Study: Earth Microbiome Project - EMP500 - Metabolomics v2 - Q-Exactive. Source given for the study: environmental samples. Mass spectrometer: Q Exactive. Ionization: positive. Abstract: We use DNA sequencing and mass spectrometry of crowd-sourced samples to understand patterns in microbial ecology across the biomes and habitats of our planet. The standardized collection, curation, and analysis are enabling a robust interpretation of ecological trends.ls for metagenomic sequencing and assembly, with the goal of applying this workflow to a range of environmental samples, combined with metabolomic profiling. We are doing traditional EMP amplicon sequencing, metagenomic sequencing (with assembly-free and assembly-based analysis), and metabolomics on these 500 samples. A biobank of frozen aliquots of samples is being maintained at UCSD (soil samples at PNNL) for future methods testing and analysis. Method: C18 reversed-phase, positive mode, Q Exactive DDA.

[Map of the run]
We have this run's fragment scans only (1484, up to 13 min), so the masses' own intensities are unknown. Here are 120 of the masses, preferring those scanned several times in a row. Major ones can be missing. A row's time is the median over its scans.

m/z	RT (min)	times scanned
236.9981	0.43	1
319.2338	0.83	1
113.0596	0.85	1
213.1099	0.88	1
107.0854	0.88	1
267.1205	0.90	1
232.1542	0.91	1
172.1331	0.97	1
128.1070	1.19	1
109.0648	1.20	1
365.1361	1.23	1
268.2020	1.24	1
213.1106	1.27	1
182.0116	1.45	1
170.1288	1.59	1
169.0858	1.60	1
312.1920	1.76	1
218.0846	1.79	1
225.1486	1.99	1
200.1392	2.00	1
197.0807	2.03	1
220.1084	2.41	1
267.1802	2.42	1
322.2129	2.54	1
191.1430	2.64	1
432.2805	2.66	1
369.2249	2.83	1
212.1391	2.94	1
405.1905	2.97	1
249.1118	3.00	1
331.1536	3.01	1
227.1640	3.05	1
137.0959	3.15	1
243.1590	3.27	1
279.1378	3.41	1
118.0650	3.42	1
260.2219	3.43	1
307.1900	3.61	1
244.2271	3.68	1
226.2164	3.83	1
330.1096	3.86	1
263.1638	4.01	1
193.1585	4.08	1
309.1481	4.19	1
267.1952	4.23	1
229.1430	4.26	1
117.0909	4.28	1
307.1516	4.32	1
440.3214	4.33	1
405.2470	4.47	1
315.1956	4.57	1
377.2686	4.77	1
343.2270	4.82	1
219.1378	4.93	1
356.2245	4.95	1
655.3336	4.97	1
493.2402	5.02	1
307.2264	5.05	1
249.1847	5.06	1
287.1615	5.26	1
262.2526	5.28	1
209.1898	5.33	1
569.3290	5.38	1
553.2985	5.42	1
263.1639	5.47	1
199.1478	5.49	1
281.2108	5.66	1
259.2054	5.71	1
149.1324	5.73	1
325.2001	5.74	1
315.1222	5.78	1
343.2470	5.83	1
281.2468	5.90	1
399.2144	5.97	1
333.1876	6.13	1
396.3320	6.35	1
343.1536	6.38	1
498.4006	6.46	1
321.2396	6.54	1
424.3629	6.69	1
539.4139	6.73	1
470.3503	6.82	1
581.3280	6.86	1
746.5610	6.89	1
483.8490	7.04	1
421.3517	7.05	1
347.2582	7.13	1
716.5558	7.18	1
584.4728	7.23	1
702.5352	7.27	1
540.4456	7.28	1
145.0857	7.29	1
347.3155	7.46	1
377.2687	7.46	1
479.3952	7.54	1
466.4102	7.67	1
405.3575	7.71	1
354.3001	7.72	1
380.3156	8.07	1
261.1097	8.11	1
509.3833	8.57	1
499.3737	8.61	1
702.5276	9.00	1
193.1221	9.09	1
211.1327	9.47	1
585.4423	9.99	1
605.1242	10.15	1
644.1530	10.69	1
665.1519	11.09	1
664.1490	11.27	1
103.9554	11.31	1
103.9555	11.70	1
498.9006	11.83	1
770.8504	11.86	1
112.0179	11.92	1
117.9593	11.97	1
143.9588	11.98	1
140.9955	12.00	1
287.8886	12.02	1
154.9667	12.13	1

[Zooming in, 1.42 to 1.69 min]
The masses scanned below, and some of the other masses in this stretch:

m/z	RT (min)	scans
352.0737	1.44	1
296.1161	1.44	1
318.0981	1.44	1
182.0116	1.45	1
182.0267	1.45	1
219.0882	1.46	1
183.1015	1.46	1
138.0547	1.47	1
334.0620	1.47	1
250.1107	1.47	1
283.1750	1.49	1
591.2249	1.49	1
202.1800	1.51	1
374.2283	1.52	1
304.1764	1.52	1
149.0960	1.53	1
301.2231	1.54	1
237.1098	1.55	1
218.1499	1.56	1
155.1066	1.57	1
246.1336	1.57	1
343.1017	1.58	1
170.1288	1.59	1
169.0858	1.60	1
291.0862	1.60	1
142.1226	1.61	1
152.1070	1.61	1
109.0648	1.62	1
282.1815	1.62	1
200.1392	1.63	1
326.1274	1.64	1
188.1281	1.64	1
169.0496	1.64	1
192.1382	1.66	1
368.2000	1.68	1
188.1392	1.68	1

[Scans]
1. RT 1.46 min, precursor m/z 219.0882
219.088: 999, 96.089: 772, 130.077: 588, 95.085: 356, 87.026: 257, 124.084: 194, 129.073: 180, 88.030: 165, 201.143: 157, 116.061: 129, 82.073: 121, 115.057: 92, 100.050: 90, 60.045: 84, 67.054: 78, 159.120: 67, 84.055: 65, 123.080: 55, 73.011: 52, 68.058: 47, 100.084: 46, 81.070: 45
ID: Ion formula C9H16NO3S+; adduct and structure open. The selected precursor is its M+1 isotope peak.

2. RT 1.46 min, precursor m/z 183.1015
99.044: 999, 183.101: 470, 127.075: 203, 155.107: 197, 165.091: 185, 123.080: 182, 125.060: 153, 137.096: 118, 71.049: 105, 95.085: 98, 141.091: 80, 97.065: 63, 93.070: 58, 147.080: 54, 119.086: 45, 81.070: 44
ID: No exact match. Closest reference: 4-Hydroxy-6-methyl-2-pyrone, Cc1cc(O)cc(=O)o1 ([M+H]+ 127.0390), shifted by +56.0626 (+C4H8). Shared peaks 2, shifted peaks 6. Ion C10H15O3+, neutral C10H14O3. Treat the relationship as a lead only.
Peaks: 183.101 = C10H15O3+ precursor | 165.091 = C10H13O2+ | 155.107 = C9H15O2+ | 141.091 = C8H13O2+ | 137.096 = C9H13O+ | 125.060 = C7H9O2+ | 123.080 = C8H11O+ | 99.044 = C5H7O2+ | 71.049 = C4H7O+

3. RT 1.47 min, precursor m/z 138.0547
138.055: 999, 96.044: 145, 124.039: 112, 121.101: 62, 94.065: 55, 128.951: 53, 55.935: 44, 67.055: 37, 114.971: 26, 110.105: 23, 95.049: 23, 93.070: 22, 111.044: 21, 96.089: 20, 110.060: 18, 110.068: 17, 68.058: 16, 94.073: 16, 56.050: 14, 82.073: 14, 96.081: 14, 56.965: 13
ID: Ion formula C7H8NO2+; adduct and structure open.
Peaks: 138.055 = C7H8NO2+ precursor | 124.039 = C6H6NO2+ | 111.044 = C6H7O2+ | 110.060 = C6H8NO+ | 96.044 = C5H6NO+ | 95.049 = C6H7O+ | 94.065 = C6H8N+ | 67.055 = C5H7+ | 56.050 = C3H6N+

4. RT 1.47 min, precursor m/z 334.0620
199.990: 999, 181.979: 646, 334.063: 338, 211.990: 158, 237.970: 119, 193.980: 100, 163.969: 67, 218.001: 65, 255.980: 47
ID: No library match. Formula candidates: C12H17ClN3O4S+, score 0.20; C20H13ClNO2+, score 0.10; C11H17N3O5PS+, score 0.09.

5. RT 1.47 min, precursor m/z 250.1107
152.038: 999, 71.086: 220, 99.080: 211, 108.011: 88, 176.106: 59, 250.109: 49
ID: Ion formula C10H20NO4S+; adduct and structure open.
Possible structures for C10H19NO4S [M+H]+ (probability): C=CN(CCS(=O)(=O)O)C(=O)CCCCC (in silico): 0.15 | none of these: 0.85
Peaks: 250.109 = C10H20NO4S+ precursor | 152.038 = C4H10NO3S+ | 108.011 = C2H6NO2S+ | 99.080 = C6H11O+ | 71.086 = C5H11+

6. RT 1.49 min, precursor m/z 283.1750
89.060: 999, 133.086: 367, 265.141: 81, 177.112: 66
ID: Neutral formula C12H26O7 ([M+H]+); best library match Hexaethylene glycol, SMILES OCCOCCOCCOCCOCCOCCO.
Peaks: 177.112 = C8H17O4+ | 133.086 = C6H13O3+ | 89.060 = C4H9O2+

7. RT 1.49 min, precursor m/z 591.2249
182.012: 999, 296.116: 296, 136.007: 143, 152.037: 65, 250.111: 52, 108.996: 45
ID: C22H43N2O12S2+; most likely C11H21NO6S as [2M+H]+. No structure assigned. Another ion of the same compound would help confirm this.
Peaks: 296.116 = C11H22NO6S+ | 250.111 = C10H20NO4S+ | 182.012 = C4H8NO5S+ | 152.037 = C4H10NO3S+ | 136.007 = C3H6NO3S+ | 108.996 = C2H5O3S+

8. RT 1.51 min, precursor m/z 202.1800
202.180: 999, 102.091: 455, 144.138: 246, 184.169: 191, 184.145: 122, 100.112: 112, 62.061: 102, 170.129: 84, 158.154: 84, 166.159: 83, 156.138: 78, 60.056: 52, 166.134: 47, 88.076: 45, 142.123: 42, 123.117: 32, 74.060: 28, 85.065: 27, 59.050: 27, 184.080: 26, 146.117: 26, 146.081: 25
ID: C11H24NO2+; most likely C11H23NO2 as [M+H]+. No structure assigned.
Possible structures for C11H23NO2 [M+H]+ (probability): 4-Hydroxy-1-(2-hydroxyethyl)-2,2,6,6-tetramethylpiperidine, CC1(C)CC(O)CC(C)(C)N1CCO: 0.33 | CCCCCC(O)C=CCNCCO (in silico): 0.13 | none of these: 0.54
Peaks: 202.180 = C11H24NO2+ precursor | 184.169 = C11H22NO+ | 166.159 = C11H20N+ | 158.154 = C9H20NO+ | 156.138 = C9H18NO+ | 146.117 = C7H16NO2+ | 144.138 = C8H18NO+ | 142.123 = C8H16NO+ | 123.117 = C9H15+ | 102.091 = C5H12NO+ | 100.112 = C6H14N+ | 88.076 = C4H10NO+ | 85.065 = C5H9O+ | 74.060 = C3H8NO+ | 62.061 = C2H8NO+ | 59.050 = C3H7O+

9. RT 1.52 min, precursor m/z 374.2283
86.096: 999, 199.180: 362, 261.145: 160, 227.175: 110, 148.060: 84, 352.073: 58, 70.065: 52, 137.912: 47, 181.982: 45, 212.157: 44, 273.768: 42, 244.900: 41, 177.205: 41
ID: [M+H]+ of C17H31N3O6; a weak lead is Ile-Ile-Glu, CCC(C)C(N)C(=O)NC(C(=O)NC(CCC(=O)O)C(=O)O)C(C)CC or something close to it.
Possible structures for C17H31N3O6 [M+H]+ (probability): Ile-Ile-Glu, CCC(C)C(N)C(=O)NC(C(=O)NC(CCC(=O)O)C(=O)O)C(C)CC: 0.16 | Leu-Leu-Glu, CC(C)CC(N)C(=O)NC(CC(C)C)C(=O)NC(CCC(=O)O)C(=O)O: 0.10 | Ile-Leu-Glu, CCC(C)C(N)C(=O)NC(CC(C)C)C(=O)NC(CCC(=O)O)C(=O)O: 0.07 | Leu-Ile-Glu, CCC(C)C(NC(=O)C(N)CC(C)C)C(=O)NC(CCC(=O)O)C(=O)O: 0.05 | none of these: 0.62
Peaks: 261.145 = C11H21N2O5+ | 227.175 = C12H23N2O2+ | 199.180 = C11H23N2O+ | 148.060 = C5H10NO4+ | 86.096 = C5H12N+ | 70.065 = C4H8N+

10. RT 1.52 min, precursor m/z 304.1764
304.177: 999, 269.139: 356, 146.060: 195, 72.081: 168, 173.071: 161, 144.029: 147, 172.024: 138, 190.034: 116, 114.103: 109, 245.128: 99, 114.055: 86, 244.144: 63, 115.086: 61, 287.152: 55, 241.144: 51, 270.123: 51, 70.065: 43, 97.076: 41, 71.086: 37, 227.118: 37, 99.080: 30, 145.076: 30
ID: Ion formula probably C15H22N5O2+.
Possible structures for C15H21N5O2 [M+H]+ (probability): N=C(N)NCCCCNC(=O)CC1C(=O)Nc2ccccc21 (in silico): 0.14 | none of these: 0.86
Peaks: 304.177 = C15H22N5O2+ precursor | 269.139 = C15H17N4O+ | 245.128 = C14H17N2O2+ | 244.144 = C14H18N3O+ | 241.144 = C14H17N4+ | 227.118 = C14H15N2O+ | 173.071 = C10H9N2O+ | 146.060 = C9H8NO+ | 145.076 = C9H9N2+ | 115.086 = C5H11N2O+ | 114.103 = C5H12N3+ | 114.055 = C5H8NO2+ | 99.080 = C6H11O+ | 97.076 = C5H9N2+ | 72.081 = C4H10N+ | 71.086 = C5H11+ | 70.065 = C4H8N+

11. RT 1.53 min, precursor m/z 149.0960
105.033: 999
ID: Ion formula C10H13O+; adduct and structure open.
Peaks: 105.033 = C7H5O+

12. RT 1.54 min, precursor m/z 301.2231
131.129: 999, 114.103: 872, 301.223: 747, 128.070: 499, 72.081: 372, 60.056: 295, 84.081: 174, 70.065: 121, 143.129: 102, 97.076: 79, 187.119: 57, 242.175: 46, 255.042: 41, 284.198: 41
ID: C14H29N4O3+; most likely C14H28N4O3 as [M+H]+. No structure assigned.
Peaks: 301.223 = C14H29N4O3+ precursor | 242.175 = C13H24NO3+ | 187.119 = C7H15N4O2+ | 143.129 = C6H15N4+ | 131.129 = C5H15N4+ | 128.070 = C6H10NO2+ | 114.103 = C5H12N3+ | 97.076 = C5H9N2+ | 84.081 = C5H10N+ | 72.081 = C4H10N+ | 70.065 = C4H8N+

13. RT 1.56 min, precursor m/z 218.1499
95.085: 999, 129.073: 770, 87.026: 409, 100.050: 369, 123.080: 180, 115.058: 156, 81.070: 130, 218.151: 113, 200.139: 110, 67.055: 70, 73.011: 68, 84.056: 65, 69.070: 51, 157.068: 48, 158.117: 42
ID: Ion formula probably C9H20N3O3+.
Peaks: 218.151 = C9H20N3O3+ precursor | 200.139 = C9H18N3O2+ | 158.117 = C8H16NO2+ | 123.080 = C8H11O+ | 100.050 = C3H6N3O+ | 95.085 = C7H11+ | 84.056 = C3H6N3+ | 81.070 = C6H9+ | 69.070 = C5H9+ | 67.055 = C5H7+

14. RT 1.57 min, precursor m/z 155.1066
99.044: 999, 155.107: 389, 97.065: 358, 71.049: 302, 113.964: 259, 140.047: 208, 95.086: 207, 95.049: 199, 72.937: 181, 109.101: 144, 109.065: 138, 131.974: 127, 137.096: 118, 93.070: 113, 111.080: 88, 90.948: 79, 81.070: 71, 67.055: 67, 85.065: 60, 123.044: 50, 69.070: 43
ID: C9H15O2+; most likely C9H14O2 as [M+H]+. No structure assigned.
Peaks: 155.107 = C9H15O2+ precursor | 137.096 = C9H13O+ | 111.080 = C7H11O+ | 109.101 = C8H13+ | 109.065 = C7H9O+ | 99.044 = C5H7O2+ | 97.065 = C6H9O+ | 95.086 = C7H11+ | 95.049 = C6H7O+ | 93.070 = C7H9+ | 85.065 = C5H9O+ | 81.070 = C6H9+ | 71.049 = C4H7O+ | 69.070 = C5H9+ | 67.055 = C5H7+

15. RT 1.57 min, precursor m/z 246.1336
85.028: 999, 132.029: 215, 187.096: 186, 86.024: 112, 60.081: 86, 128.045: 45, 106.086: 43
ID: [M+H]+ of CAR 4:1;O, C11H19NO5 (rule-based lipid annotation).
Peaks: 187.096 = C9H15O4+ | 132.029 = C4H6NO4+ | 106.086 = C4H12NO2+ | 86.024 = C3H4NO2+ | 85.028 = C4H5O2+ | 60.081 = C3H10N+

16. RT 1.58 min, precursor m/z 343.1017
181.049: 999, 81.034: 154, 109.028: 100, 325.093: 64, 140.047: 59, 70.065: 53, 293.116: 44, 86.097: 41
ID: [M+H-H2O]+ of C15H20O10; a weak lead is COc1cc(C(=O)OCC2OC(O)C(O)C(O)C2O)cc(OC)c1O or something close to it.
Possible structures for C15H20O10 [M+H-H2O]+ (probability): COc1cc(C(=O)OCC2OC(O)C(O)C(O)C2O)cc(OC)c1O: 0.35 | Benzoic acid + 1O, 2MeO, O-Hex, COc1cc(C(=O)OC2OC(CO)C(O)C(O)C2O)cc(OC)c1O: 0.05 | none of these: 0.60
Peaks: 181.049 = C9H9O4+ | 109.028 = C6H5O2+ | 81.034 = C5H5O+

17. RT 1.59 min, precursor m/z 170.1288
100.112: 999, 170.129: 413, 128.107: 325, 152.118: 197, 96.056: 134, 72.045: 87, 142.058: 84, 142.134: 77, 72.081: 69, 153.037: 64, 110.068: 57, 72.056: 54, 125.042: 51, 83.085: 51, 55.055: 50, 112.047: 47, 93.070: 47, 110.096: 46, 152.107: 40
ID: Ion formula C8H16N3O+; adduct and structure open.
Peaks: 170.129 = C8H16N3O+ precursor | 152.118 = C8H14N3+ | 142.134 = C7H16N3+ | 128.107 = C7H14NO+ | 110.096 = C7H12N+ | 100.112 = C6H14N+ | 96.056 = C4H6N3+ | 93.070 = C7H9+ | 83.085 = C6H11+ | 72.081 = C4H10N+ | 72.045 = C3H6NO+ | 55.055 = C4H7+

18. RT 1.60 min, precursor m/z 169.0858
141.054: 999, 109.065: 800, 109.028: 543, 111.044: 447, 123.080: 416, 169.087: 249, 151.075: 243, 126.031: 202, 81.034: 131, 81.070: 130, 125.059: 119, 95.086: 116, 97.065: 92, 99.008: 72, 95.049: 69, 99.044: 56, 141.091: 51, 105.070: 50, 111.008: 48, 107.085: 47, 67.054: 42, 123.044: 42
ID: Ion formula C9H13O3+; adduct and structure open. May be an in-source fragment.
Peaks: 169.087 = C9H13O3+ precursor | 151.075 = C9H11O2+ | 141.091 = C8H13O2+ | 141.054 = C7H9O3+ | 126.031 = C6H6O3+• | 125.059 = C7H9O2+ | 123.080 = C8H11O+ | 123.044 = C7H7O2+ | 111.044 = C6H7O2+ | 111.008 = C5H3O3+ | 109.065 = C7H9O+ | 109.028 = C6H5O2+ | 107.085 = C8H11+ | 105.070 = C8H9+ | 99.044 = C5H7O2+ | 99.008 = C4H3O3+ | 97.065 = C6H9O+ | 95.086 = C7H11+ | 95.049 = C6H7O+ | 81.070 = C6H9+ | 81.034 = C5H5O+ | 67.054 = C5H7+

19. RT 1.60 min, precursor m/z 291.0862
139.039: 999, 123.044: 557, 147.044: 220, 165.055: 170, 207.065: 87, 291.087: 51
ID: C15H14O6, seen as [M+H]+. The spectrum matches epicatechin, c1cc(O)c(O)cc1C1Oc2cc(O)cc(O)c2CC1O (MSI level 2). The spectrum does not separate it from 3`,4,4`,5,7-Pentahydroxyflavan (Oc1cc(O)c2c(c1)OC(c1ccc(O)c(O)c1)CC2O).
Peaks: 291.087 = C15H15O6+ precursor | 207.065 = C11H11O4+ | 165.055 = C9H9O3+ | 147.044 = C9H7O2+ | 139.039 = C7H7O3+ | 123.044 = C7H7O2+

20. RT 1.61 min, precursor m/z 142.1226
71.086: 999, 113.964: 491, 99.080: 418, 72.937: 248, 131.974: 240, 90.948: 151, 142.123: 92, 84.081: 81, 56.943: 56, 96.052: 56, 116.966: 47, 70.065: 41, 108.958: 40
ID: Ion formula probably C8H16NO+. May be an in-source fragment.
Peaks: 142.123 = C8H16NO+ precursor | 99.080 = C6H11O+ | 84.081 = C5H10N+ | 71.086 = C5H11+ | 70.065 = C4H8N+

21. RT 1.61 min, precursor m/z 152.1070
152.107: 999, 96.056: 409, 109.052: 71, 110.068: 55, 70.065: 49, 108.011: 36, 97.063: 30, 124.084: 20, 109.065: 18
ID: Ion formula probably C9H14NO+.

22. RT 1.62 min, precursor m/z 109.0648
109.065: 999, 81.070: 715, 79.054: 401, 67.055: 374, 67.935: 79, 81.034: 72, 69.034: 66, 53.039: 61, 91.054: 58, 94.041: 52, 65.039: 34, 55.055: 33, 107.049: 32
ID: Ion formula C7H9O+; adduct and structure open.
Peaks: 109.065 = C7H9O+ precursor | 91.054 = C7H7+ | 81.070 = C6H9+ | 81.034 = C5H5O+ | 79.054 = C6H7+ | 69.034 = C4H5O+ | 67.055 = C5H7+ | 65.039 = C5H5+ | 55.055 = C4H7+ | 53.039 = C4H5+

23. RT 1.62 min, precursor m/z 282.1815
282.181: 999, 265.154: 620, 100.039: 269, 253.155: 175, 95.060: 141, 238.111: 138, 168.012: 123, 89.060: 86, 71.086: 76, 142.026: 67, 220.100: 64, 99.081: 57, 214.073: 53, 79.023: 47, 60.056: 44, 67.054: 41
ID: Ion C14H24N3O3+; neutral C14H23N3O3, RDBE 5; structure open.
Peaks: 282.181 = C14H24N3O3+ precursor | 265.154 = C14H21N2O3+ | 253.155 = C13H21N2O3+ | 100.039 = C4H6NO2+ | 99.081 = C6H11O+ | 95.060 = C5H7N2+ | 71.086 = C5H11+ | 67.054 = C5H7+

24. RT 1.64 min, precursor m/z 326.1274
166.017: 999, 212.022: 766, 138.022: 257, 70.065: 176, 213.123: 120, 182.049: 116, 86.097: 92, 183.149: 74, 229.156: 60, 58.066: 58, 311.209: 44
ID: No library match. Formula: undetermined. Low-mass fragments fit 86.097 C5H12N+, 70.065 C4H8N+, 58.066 C3H8N+.

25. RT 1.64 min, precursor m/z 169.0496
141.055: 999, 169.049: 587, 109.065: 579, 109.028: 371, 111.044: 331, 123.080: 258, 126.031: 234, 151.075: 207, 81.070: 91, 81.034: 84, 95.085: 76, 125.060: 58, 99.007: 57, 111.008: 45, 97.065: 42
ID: C8H9O4+; most likely C8H8O4 as [M+H]+. No structure assigned.
Possible structures for C8H8O4 [M+H]+ (probability): 2,6-Dimethoxyquinone, COC1=CC(=O)C=C(OC)C1=O: 0.18 | 2,5-Dimethoxy-1,4-benzoquinone, COC1=CC(=O)C(OC)=CC1=O: 0.14 | 4,5-dimethoxycyclohexa-3,5-diene-1,2-dione, COC1=CC(=O)C(=O)C=C1OC: 0.05 | 3,5-dimethoxycyclohexa-3,5-diene-1,2-dione, COC1=CC(=O)C(=O)C(OC)=C1: 0.04 | none of these: 0.59
Peaks: 169.049 = C8H9O4+ precursor | 141.055 = C7H9O3+ | 126.031 = C6H6O3+• | 125.060 = C7H9O2+ | 111.044 = C6H7O2+ | 111.008 = C5H3O3+ | 109.028 = C6H5O2+ | 99.007 = C4H3O3+ | 97.065 = C6H9O+ | 81.070 = C6H9+ | 81.034 = C5H5O+

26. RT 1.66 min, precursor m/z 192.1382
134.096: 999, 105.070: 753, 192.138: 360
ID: C12H18NO+; most likely C12H17NO as [M+H]+. No structure assigned.
Peaks: 192.138 = C12H18NO+ precursor | 134.096 = C9H12N+ | 105.070 = C8H9+

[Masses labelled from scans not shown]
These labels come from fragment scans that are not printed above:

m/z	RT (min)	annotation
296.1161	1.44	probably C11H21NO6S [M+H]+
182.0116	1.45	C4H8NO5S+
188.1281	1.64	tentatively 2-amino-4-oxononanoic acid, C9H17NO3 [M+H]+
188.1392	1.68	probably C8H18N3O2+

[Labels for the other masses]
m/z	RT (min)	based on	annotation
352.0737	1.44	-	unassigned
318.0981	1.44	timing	probably [M+Na]+ of the molecule that gives 296.1161 (C11H21NO6S)
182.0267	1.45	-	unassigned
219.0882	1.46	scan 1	perhaps an isotope peak of C9H16NO3S+
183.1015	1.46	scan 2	probably C10H14O3 [M+H]+
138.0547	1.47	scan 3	C7H8NO2+
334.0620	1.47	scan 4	unassigned
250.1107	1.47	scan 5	C10H20NO4S+
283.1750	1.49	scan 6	putatively Hexaethylene glycol, C12H26O7 [M+H]+, usually a lab contaminant
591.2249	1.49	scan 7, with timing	probably [2M+H]+ of the molecule that gives 296.1161 (C11H21NO6S)
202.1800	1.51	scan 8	probably C11H23NO2 [M+H]+
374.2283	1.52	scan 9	tentatively Ile-Ile-Glu or an isomer, C17H31N3O6 [M+H]+
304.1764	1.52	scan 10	tentatively C15H22N5O2+
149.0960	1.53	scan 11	C10H13O+
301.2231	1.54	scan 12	probably C14H28N4O3 [M+H]+
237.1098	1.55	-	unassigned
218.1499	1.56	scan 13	tentatively C9H20N3O3+
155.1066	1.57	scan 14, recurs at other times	probably C9H14O2 [M+H]+ (perhaps background, or a peak's tail)
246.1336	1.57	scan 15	CAR 4:1;O, C11H19NO5 [M+H]+
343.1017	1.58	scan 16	tentatively COc1cc(C(=O)OCC2OC(O)C(O)C(O)C2O)cc(OC)c1O or an isomer, C15H20O10 [M+H-H2O]+
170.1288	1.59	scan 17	C8H16N3O+
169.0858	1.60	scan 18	C9H13O3+
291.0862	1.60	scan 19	putatively epicatechin or an isomer, C15H14O6 [M+H]+
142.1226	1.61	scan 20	tentatively C8H16NO+
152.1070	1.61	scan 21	tentatively C9H14NO+
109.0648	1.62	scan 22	C7H9O+
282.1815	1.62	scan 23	C14H24N3O3+
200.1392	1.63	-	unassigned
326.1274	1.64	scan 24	unassigned
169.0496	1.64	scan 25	probably C8H8O4 [M+H]+
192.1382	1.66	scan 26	probably C12H17NO [M+H]+
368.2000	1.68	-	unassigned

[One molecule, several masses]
- At 1.44 min, 3 masses probably come from one molecule, C11H21NO6S: 296.1161 [M+H]+, 318.0981 [M+Na]+ and 591.2249 [2M+H]+.